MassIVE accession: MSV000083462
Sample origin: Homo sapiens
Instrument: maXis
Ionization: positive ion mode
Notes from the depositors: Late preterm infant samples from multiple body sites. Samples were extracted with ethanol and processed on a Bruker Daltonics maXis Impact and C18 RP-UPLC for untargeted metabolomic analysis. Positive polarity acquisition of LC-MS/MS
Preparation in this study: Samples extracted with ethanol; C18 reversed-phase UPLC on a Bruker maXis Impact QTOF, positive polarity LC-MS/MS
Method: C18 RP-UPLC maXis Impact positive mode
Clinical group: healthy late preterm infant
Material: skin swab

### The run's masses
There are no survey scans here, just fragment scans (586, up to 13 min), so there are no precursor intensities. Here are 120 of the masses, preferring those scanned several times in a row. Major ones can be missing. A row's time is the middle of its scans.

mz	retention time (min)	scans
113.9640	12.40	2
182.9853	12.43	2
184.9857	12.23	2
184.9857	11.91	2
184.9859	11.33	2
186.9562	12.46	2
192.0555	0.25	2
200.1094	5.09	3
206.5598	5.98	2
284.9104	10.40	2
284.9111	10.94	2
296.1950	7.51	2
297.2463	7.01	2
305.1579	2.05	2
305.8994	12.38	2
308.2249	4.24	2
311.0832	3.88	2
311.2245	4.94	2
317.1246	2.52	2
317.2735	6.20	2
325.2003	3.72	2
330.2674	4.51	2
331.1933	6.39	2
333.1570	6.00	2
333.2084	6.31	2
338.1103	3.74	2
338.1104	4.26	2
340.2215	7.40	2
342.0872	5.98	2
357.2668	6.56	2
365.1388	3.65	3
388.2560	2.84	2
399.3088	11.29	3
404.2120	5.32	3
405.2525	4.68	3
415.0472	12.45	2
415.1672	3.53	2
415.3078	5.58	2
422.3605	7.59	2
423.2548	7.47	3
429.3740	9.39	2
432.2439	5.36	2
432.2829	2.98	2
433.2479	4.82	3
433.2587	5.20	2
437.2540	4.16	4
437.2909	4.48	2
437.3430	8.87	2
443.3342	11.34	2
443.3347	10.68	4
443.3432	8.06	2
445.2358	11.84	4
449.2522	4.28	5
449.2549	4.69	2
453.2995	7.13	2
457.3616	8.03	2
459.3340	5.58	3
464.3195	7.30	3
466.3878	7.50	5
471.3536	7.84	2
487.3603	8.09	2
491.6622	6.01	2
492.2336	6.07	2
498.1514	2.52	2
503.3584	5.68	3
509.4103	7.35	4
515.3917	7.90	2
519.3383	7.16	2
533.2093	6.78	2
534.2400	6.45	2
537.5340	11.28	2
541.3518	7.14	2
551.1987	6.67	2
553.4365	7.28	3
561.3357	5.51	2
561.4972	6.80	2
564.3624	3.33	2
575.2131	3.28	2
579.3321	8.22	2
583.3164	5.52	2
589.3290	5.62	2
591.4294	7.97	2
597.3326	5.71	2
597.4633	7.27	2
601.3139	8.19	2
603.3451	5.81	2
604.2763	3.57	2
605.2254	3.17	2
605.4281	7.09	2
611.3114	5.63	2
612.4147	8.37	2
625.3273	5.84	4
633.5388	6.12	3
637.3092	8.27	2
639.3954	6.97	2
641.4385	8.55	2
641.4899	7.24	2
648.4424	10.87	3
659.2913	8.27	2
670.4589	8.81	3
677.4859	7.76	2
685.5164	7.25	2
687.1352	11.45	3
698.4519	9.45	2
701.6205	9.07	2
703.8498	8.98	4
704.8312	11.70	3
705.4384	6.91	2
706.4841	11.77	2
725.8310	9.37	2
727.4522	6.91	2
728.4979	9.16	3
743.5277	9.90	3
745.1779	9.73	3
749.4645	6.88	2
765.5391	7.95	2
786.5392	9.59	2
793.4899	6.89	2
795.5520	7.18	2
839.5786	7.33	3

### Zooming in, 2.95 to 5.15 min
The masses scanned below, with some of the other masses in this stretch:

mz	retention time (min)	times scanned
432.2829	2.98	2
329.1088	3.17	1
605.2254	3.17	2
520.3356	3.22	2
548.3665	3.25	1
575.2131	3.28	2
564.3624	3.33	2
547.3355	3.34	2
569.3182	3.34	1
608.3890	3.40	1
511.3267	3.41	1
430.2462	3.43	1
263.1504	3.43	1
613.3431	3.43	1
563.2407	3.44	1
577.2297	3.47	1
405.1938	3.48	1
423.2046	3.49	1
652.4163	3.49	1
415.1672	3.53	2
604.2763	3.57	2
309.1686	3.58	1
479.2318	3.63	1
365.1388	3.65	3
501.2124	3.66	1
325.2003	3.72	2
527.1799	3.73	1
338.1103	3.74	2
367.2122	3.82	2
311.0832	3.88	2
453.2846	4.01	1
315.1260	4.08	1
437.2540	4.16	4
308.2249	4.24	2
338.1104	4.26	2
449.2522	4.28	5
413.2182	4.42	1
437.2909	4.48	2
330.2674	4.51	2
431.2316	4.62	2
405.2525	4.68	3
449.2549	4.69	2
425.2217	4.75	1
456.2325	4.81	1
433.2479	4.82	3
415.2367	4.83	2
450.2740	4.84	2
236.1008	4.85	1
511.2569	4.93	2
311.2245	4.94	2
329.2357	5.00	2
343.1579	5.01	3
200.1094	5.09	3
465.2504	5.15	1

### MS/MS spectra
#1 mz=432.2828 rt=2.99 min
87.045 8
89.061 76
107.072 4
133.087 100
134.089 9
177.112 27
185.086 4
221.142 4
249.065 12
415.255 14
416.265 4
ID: Likely Nonaethylene glycol, OCCOCCOCCOCCOCCOCCOCCOCCOCCO (C18H38O10, [M+NH4]+). Confidence 0.86. Likely class: Organooxygen compounds.
Peaks:
- m/z 87.045 C4H7O2+
- m/z 89.061 C4H9O2+ from *CCOCCO
- m/z 133.087 C6H13O3+ from *CCOCCOCCO
- m/z 177.112 C8H17O4+ from *CCOCCOCCOCCO
- m/z 415.255 C18H39O10+ loss of NH3
Possible structures for C18H38O10 [M+NH4]+ (probability):
- Nonaethylene glycol, OCCOCCOCCOCCOCCOCCOCCOCCOCCO (0.86)
- none of these (0.14)

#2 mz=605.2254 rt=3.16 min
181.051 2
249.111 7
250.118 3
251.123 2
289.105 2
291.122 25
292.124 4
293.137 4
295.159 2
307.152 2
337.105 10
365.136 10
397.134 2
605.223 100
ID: Best ion formula, uncertain: C28H38NaO13+. Confidence 0.51.
Peaks:
- m/z 181.051 C9H9O4+
- m/z 251.123 C12H20NaO4+
- m/z 337.105 C18H18NaO5+
- m/z 365.136 C20H22NaO5+
- m/z 605.223 precursor
Possible structures for C28H38O13 [M+Na]+ (probability):
- Lyoniresinol 9'-glucoside, COc1cc(C2c3c(cc(OC)c(O)c3OC)CC(CO)C2COC2OC(CO)C(O)C(O)C2O)cc(OC)c1O (0.21)
- none of these (0.79)

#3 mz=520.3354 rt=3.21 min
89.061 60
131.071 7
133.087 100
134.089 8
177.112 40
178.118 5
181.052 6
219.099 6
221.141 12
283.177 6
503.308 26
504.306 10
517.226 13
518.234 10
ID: Likely undecaethylene glycol, OCCOCCOCCOCCOCCOCCOCCOCCOCCOCCOCCO (C22H46O12, [M+NH4]+). Confidence 0.82. Likely class: Organooxygen compounds.
Peaks:
- m/z 89.061 C4H9O2+ from *CCOCCO
- m/z 131.071 C6H11O3+
- m/z 133.087 C6H13O3+ from *CCOCCOCCO
- m/z 177.112 C8H17O4+ from *CCOCCOCCOCCO
- m/z 283.177 C12H27O7+ from *OCCOCCOCCOCCOCCOCCO
- m/z 503.308 C22H47O12+ loss of NH3
- m/z 504.306 C21H46NO12+ loss of CH4
Possible structures for C22H46O12 [M+NH4]+ (probability):
- undecaethylene glycol, OCCOCCOCCOCCOCCOCCOCCOCCOCCOCCOCCO (0.82)
- none of these (0.18)

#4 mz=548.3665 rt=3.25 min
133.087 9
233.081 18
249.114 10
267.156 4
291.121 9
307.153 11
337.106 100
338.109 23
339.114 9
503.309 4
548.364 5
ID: The ion is C24H54NO12+. A better scan would help confirm this. Much of the strong signal is not assigned to this ion.

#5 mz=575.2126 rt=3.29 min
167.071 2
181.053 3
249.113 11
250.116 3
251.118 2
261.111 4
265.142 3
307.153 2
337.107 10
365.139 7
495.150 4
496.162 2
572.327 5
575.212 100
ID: Likely Lyoniside, COc1cc(C2c3c(cc(OC)c(O)c3OC)CC(CO)C2COC2OCC(O)C(O)C2O)cc(OC)c1O or a close isomer (C27H36O12, [M+Na]+). Confidence 0.84.
Peaks:
- m/z 167.071 C9H11O3+
- m/z 249.113 C14H17O4+
- m/z 337.107 C18H18NaO5+
- m/z 575.212 precursor
Possible structures for C27H36O12 [M+Na]+ (probability):
- Lyoniside, COc1cc(C2c3c(cc(OC)c(O)c3OC)CC(CO)C2COC2OCC(O)C(O)C2O)cc(OC)c1O (0.41)
- none of these (0.59)

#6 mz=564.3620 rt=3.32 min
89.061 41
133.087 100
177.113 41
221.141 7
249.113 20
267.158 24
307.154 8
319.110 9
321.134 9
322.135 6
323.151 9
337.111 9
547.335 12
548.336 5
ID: Likely dodecaethylene glycol, OCCOCCOCCOCCOCCOCCOCCOCCOCCOCCOCCOCCO (C24H50O13, [M+NH4]+). Confidence 0.75. Likely class: Organooxygen compounds.
Peaks:
- m/z 89.061 C4H9O2+ from *CCOCCO
- m/z 133.087 C6H13O3+ from *CCOCCOCCO
- m/z 177.113 C8H17O4+ from *CCOCCOCCOCCO
- m/z 221.141 C10H21O5+ from *CCOCCOCCOCCOCCO
- m/z 249.113 C14H17O4+
- m/z 267.158 C15H23O4+
- m/z 307.154 C17H23O5+
- m/z 547.335 C24H51O13+ loss of NH3
Possible structures for C24H50O13 [M+NH4]+ (probability):
- dodecaethylene glycol, OCCOCCOCCOCCOCCOCCOCCOCCOCCOCCOCCOCCO (0.75)
- none of these (0.25)

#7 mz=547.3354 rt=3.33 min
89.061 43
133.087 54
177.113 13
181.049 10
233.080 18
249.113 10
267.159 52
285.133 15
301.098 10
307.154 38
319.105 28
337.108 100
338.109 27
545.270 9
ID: Elutes with scan 6, and together they fit one molecule, C24H50O13, as [M+NH4]+ there and [M+H]+ here. That would make the ion C24H51O13+.
Peaks:
- m/z 89.061 C4H9O2+
- m/z 133.087 C6H13O3+
- m/z 177.113 C8H17O4+
- m/z 181.049 C9H9O4+
- m/z 233.080 C13H13O4+
- m/z 249.113 C14H17O4+
- m/z 267.159 C15H23O4+
- m/z 285.133 C14H21O6+

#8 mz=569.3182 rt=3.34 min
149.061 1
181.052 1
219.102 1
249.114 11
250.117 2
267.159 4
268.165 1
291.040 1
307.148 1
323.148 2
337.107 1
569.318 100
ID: Comes out with scan 6, and together they fit one molecule, C24H50O13, as [M+NH4]+ there and [M+Na]+ here. Tentatively dodecaethylene glycol, OCCOCCOCCOCCOCCOCCOCCOCCOCCOCCOCCOCCO (C24H50O13, [M+Na]+). This ion alone may not settle the call. Confidence 0.70.
Peaks:
- m/z 149.061 C9H9O2+
- m/z 219.102 C13H15O3+
- m/z 249.114 C14H17O4+
- m/z 337.107 C11H22NaO10+
- m/z 569.318 precursor

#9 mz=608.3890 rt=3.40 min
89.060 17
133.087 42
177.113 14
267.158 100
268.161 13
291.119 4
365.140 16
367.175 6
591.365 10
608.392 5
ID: Tentatively HO-PEG13-OH, OCCOCCOCCOCCOCCOCCOCCOCCOCCOCCOCCOCCOCCO (C26H54O14, [M+NH4]+). Confidence 0.68.
Peaks:
- m/z 89.060 C4H9O2+
- m/z 133.087 C6H13O3+
- m/z 177.113 C8H17O4+
- m/z 267.158 C15H23O4+
- m/z 591.365 C26H55O14+ loss of NH3
- m/z 608.392 precursor
Possible structures for C26H54O14 [M+NH4]+ (probability):
- HO-PEG13-OH, OCCOCCOCCOCCOCCOCCOCCOCCOCCOCCOCCOCCOCCO (0.68)
- none of these (0.32)

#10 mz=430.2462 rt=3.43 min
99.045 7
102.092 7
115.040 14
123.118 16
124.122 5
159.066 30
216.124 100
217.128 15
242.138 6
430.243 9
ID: Likely COC(=O)CCC(=O)OCCN1C(C)(C)CC(OC(=O)CCC(=O)OC)CC1(C)C (C21H35NO8, [M+H]+). Confidence 0.78. Likely class: Carboxylic acids and derivatives.
Peaks:
- m/z 99.045 C5H7O2+
- m/z 102.092 C5H12NO+
- m/z 115.040 C5H7O3+ from *C(=O)CCC(=O)OC
- m/z 123.118 C9H15+
- m/z 159.066 C7H11O4+ from *CCOC(=O)CCC(=O)OC
- m/z 216.124 C10H18NO4+
- m/z 242.138 C12H20NO4+
- m/z 430.243 precursor
Possible structures for C21H35NO8 [M+H]+ (probability):
- COC(=O)CCC(=O)OCCN1C(C)(C)CC(OC(=O)CCC(=O)OC)CC1(C)C (0.78)
- none of these (0.22)

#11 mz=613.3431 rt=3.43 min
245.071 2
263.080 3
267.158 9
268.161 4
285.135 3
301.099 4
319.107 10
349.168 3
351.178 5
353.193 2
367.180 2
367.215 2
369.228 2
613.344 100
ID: Appears at about the same time as scan 9, and the two masses fit one molecule, C26H54O14, as [M+NH4]+ there and [M+Na]+ here. So this ion is probably C26H54NaO14+.

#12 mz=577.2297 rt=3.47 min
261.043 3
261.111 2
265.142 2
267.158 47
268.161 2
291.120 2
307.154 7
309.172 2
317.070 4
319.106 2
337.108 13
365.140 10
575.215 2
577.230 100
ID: Likely formula C27H38O12 ([M+Na]+, ion C27H38NaO12+). This ion alone may not settle the call. Confidence 0.84.
Peaks:
- m/z 261.043 C6H13O11+
- m/z 309.172 C17H25O5+
- m/z 317.070 C9H17O12+
- m/z 319.106 C13H19O9+
- m/z 577.230 precursor

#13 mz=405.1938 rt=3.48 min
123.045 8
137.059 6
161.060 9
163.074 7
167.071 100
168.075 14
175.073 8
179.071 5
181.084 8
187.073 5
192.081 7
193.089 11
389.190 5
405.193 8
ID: The ion is C22H29O7+. A better scan would help confirm this. Confidence 0.97.
Peaks:
- m/z 123.045 C7H7O2+
- m/z 137.059 C8H9O2+
- m/z 161.060 C10H9O2+
- m/z 167.071 C9H11O3+
- m/z 179.071 C10H11O3+
- m/z 193.089 C11H13O3+
- m/z 405.193 precursor

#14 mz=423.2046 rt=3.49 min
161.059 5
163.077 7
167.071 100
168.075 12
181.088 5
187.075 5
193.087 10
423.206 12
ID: Tentatively 5,5'-Dimethoxysecoisolariciresinol, COc1cc(CC(CO)C(CO)Cc2cc(OC)c(O)c(OC)c2)cc(OC)c1O (C22H30O8, [M+H]+). A better scan would help confirm this. Confidence 0.53.
Peaks:
- m/z 161.059 C10H9O2+
- m/z 163.077 C10H11O2+
- m/z 167.071 C9H11O3+
- m/z 181.088 C10H13O3+
- m/z 187.075 C12H11O2+
- m/z 193.087 C11H13O3+
- m/z 423.206 precursor
Possible structures for C22H30O8 [M+H]+ (probability):
- 5,5'-Dimethoxysecoisolariciresinol, COc1cc(CC(CO)C(CO)Cc2cc(OC)c(O)c(OC)c2)cc(OC)c1O (0.53)
- COc1cc(CC(O)C(O)CC(O)CCc2cc(OC)c(O)c(OC)c2)ccc1O (0.03)
- none of these (0.44)

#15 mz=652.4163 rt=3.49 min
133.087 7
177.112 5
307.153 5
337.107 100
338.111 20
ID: Best ion formula, uncertain: C28H62NO15+.

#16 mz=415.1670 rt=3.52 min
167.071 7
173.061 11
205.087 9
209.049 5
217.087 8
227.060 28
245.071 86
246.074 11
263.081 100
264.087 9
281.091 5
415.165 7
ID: Reads as metal adduct ion. Confidence 0.81.

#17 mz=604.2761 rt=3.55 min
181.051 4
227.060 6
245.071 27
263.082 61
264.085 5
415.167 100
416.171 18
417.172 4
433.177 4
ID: Likely formula C30H39N5O7 ([M+Na]+, ion C30H39N5NaO7+). This ion alone may not settle the call. Confidence 0.76.

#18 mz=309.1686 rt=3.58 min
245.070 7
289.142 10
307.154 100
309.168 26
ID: Likely formula C15H26O5 ([M+Na]+, ion C15H26NaO5+).

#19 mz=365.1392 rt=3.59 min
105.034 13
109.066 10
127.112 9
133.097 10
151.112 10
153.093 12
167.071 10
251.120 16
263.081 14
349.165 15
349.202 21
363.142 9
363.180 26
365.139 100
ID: Best ion formula, uncertain: C20H22NaO5+. A better scan would help confirm this.

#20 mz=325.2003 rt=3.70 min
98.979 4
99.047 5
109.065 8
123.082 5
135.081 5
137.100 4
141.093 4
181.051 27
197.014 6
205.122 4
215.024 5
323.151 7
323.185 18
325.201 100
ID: Best ion formula, uncertain: C18H29O5+. This ion alone may not settle the call.

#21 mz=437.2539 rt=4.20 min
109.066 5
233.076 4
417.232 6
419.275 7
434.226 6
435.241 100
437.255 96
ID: Best ion formula, uncertain: C22H38NaO7+.

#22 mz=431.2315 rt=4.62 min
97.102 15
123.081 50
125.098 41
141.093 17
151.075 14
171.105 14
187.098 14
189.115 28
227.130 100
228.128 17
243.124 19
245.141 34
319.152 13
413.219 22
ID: Best ion formula, uncertain: C21H35O9+.
Peaks:
- m/z 97.102 C7H13+
- m/z 123.081 C8H11O+
- m/z 125.098 C8H13O+
- m/z 151.075 C9H11O2+
- m/z 187.098 C9H15O4+
- m/z 227.130 C12H19O4+
- m/z 243.124 C12H19O5+
- m/z 245.141 C12H21O5+
- m/z 319.152 C18H23O5+
- m/z 413.219 C21H33O8+ loss of H2O

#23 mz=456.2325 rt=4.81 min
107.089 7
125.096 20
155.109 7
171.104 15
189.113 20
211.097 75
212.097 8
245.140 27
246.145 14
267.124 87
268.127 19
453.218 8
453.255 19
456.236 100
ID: Low-mass fragments fit 155.109 C9H15O2+. Formula: undetermined. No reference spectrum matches.

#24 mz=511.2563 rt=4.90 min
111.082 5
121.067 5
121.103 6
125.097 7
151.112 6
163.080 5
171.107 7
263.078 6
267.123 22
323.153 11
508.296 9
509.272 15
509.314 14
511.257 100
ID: Low-mass fragments fit 121.103 C9H13+, 111.082 C7H11O+. Formula: undetermined. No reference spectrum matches.

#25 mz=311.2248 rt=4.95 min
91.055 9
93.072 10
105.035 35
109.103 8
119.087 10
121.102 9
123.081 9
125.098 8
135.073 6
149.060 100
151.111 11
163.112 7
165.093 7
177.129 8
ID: The ion is C18H31O4+. A better scan would help confirm this. Confidence 0.95.
Peaks:
- m/z 91.055 C7H7+
- m/z 105.035 C7H5O+
- m/z 119.087 C9H11+
- m/z 121.102 C9H13+
- m/z 123.081 C8H11O+
- m/z 149.060 C9H9O2+
- m/z 151.111 C10H15O+
- m/z 163.112 C11H15O+
- m/z 165.093 C10H13O2+
- m/z 177.129 C12H17O+

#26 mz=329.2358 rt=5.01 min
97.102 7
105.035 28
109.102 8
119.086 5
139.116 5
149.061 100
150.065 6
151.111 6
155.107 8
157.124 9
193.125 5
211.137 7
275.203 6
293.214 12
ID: A weak lead: FA 18:2;O3, C18H32O5, [M+H]+. Confidence 0.57.
Peaks:
- m/z 97.102 C7H13+
- m/z 105.035 C7H5O+
- m/z 109.102 C8H13+
- m/z 119.086 C9H11+
- m/z 149.061 C9H9O2+
- m/z 151.111 C10H15O+
- m/z 155.107 C9H15O2+
- m/z 157.124 C9H17O2+
- m/z 275.203 C18H27O2+ loss of 3 H2O
- m/z 293.214 C18H29O3+ loss of 2 H2O

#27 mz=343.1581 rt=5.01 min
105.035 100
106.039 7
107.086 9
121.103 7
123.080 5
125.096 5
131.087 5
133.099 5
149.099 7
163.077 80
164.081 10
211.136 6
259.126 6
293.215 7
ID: Tentatively Di(propylene glycol) dibenzoate, CC(COCC(C)OC(=O)c1ccccc1)OC(=O)c1ccccc1 (C20H22O5, [M+H]+). Confidence 0.58. Likely class: Benzene and substituted derivatives.
Peaks:
- m/z 105.035 C7H5O+
- m/z 107.086 C8H11+
- m/z 121.103 C9H13+
- m/z 123.080 C8H11O+
- m/z 125.096 C8H13O+
- m/z 131.087 C10H11+
- m/z 163.077 C10H11O2+
Possible structures for C20H22O5 [M+H]+ (probability):
- Di(propylene glycol) dibenzoate, CC(COCC(C)OC(=O)c1ccccc1)OC(=O)c1ccccc1 (0.58)
- 2-(2-benzoyloxypropoxy)propyl benzoate, CC(COC(=O)c1ccccc1)OCC(C)OC(=O)c1ccccc1 (0.11)
- 3-(3-benzoyloxypropoxy)propyl benzoate, O=C(OCCCOCCCOC(=O)c1ccccc1)c1ccccc1 (0.10)
- 2-(1-benzoyloxypropan-2-yloxy)propyl benzoate, CC(COC(=O)c1ccccc1)OC(C)COC(=O)c1ccccc1 (0.09)
- none of these (0.12)

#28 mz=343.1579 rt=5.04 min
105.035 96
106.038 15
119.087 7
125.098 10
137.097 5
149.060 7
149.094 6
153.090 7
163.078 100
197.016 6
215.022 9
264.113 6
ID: Tentatively Di(propylene glycol) dibenzoate, CC(COCC(C)OC(=O)c1ccccc1)OC(=O)c1ccccc1 (C20H22O5, [M+H]+). Much of the strong signal is not assigned to this ion.

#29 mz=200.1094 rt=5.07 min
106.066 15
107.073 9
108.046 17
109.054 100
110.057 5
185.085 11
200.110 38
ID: Tentatively 3-(4-methylanilino)phenol, Cc1ccc(Nc2cccc(O)c2)cc1 or a related isomer (C13H13NO, [M+H]+). Confidence 0.51. Likely class: Benzene and substituted derivatives.
Peaks:
- m/z 106.066 C7H8N+ loss of C6H6O
- m/z 108.046 C6H6NO+ loss of C7H8
- m/z 200.110 precursor

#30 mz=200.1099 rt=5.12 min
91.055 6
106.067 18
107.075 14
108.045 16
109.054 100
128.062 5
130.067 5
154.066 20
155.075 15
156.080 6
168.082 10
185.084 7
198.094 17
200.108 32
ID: Likely formula C13H13NO ([M+H]+, ion C13H14NO+). Confidence 0.99.
Peaks:
- m/z 91.055 C7H7+
- m/z 106.067 C7H8N+ loss of C6H6O
- m/z 108.045 C6H6NO+ loss of C7H8
- m/z 130.067 C9H8N+ loss of C4H6O
- m/z 154.066 C11H8N+ loss of C2H6O
- m/z 168.082 C12H10N+ loss of CH4O
- m/z 200.108 precursor
Possible structures for C13H13NO [M+H]+ (probability):
- 4-(2-methylanilino)phenol, Cc1ccccc1Nc1ccc(O)cc1 (0.21)
- none of these (0.79)

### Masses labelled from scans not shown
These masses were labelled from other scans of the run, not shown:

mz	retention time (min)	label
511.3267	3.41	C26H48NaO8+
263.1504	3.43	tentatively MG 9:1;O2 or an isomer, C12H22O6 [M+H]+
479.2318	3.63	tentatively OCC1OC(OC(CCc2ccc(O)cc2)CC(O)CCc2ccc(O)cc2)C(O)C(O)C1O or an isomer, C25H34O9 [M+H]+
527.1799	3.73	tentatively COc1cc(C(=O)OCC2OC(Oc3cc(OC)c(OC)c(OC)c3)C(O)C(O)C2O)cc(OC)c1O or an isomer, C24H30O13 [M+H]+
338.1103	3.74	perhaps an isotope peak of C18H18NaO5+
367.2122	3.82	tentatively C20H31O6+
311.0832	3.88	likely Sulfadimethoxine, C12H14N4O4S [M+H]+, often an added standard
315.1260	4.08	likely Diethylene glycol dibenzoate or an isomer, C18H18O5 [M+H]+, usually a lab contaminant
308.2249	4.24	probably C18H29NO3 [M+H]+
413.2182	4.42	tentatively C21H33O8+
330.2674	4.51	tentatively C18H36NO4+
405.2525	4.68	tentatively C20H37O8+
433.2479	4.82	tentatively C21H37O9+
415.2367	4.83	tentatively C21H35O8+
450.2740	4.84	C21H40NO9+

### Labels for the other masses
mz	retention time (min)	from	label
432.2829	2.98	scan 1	likely Nonaethylene glycol, C18H38O10 [M+NH4]+, usually a lab contaminant
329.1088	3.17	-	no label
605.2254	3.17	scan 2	tentatively C28H38NaO13+
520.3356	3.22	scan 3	likely undecaethylene glycol, C22H46O12 [M+NH4]+, usually a lab contaminant
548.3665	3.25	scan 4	probably C24H54NO12+ (the spectrum may be mixed)
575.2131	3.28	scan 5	likely Lyoniside or an isomer, C27H36O12 [M+Na]+
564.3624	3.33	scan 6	likely dodecaethylene glycol, C24H50O13 [M+NH4]+, usually a lab contaminant
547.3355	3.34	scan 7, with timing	probably [M+H]+ of the molecule that gives 564.3624 (likely dodecaethylene glycol), usually a lab contaminant
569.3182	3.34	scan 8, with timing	probably [M+Na]+ of the molecule that gives 564.3624 (likely dodecaethylene glycol), usually a lab contaminant
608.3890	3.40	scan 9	tentatively HO-PEG13-OH, C26H54O14 [M+NH4]+, usually a lab contaminant
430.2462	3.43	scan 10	likely COC(=O)CCC(=O)OCCN1C(C)(C)CC(OC(=O)CCC(=O)OC)CC1(C)C, C21H35NO8 [M+H]+, usually a lab contaminant
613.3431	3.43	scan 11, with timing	probably [M+Na]+ of the molecule that gives 608.3890 (tentatively HO-PEG13-OH), usually a lab contaminant
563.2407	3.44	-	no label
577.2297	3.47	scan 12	probably C27H38O12 [M+Na]+
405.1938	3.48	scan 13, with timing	probably [M+H-H2O]+ of the molecule that gives 423.2046 (tentatively 5,5'-Dimethoxysecoisolariciresinol)
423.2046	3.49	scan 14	tentatively 5,5'-Dimethoxysecoisolariciresinol, C22H30O8 [M+H]+
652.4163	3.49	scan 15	tentatively C28H62NO15+
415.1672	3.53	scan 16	probably a metal adduct ion
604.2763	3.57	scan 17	probably C30H39N5O7 [M+Na]+
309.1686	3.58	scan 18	probably C15H26O5 [M+Na]+
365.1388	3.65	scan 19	tentatively C20H22NaO5+
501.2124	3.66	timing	probably [M+Na]+ of the molecule that gives 479.2318 (C25H34O9)
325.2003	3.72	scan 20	tentatively C18H29O5+
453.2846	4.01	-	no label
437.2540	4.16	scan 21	tentatively C22H38NaO7+
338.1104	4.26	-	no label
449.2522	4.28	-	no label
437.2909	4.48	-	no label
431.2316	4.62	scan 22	tentatively C21H35O9+
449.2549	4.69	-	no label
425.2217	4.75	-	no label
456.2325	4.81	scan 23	no label
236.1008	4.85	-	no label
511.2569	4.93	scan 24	no label
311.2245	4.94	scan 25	probably C18H31O4+
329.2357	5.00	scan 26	tentatively FA 18:2;O3, C18H32O5 [M+H]+
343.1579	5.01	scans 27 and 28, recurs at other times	tentatively Di(propylene glycol) dibenzoate, C20H22O5 [M+H]+, usually a lab contaminant (perhaps background, or a peak's tail)
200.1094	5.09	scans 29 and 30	tentatively 3-(4-methylanilino)phenol or an isomer, C13H13NO [M+H]+
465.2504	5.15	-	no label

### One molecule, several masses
- At 3.33 min, 3 masses probably come from one molecule, likely dodecaethylene glycol (C24H50O13), usually a lab contaminant: 564.3624 [M+NH4]+, 547.3355 [M+H]+ and 569.3182 [M+Na]+.
- At 3.40 min, 2 masses probably come from one molecule, tentatively HO-PEG13-OH (C26H54O14), usually a lab contaminant: 608.3890 [M+NH4]+ and 613.3431 [M+Na]+.
- At 3.49 min, 2 masses probably come from one molecule, tentatively 5,5'-Dimethoxysecoisolariciresinol (C22H30O8): 423.2046 [M+H]+ and 405.1938 [M+H-H2O]+.
- At 3.63 min, 2 masses probably come from one molecule, tentatively OCC1OC(OC(CCc2ccc(O)cc2)CC(O)CCc2ccc(O)cc2)C(O)C(O)C1O or an isomer (C25H34O9): 479.2318 [M+H]+ and 501.2124 [M+Na]+.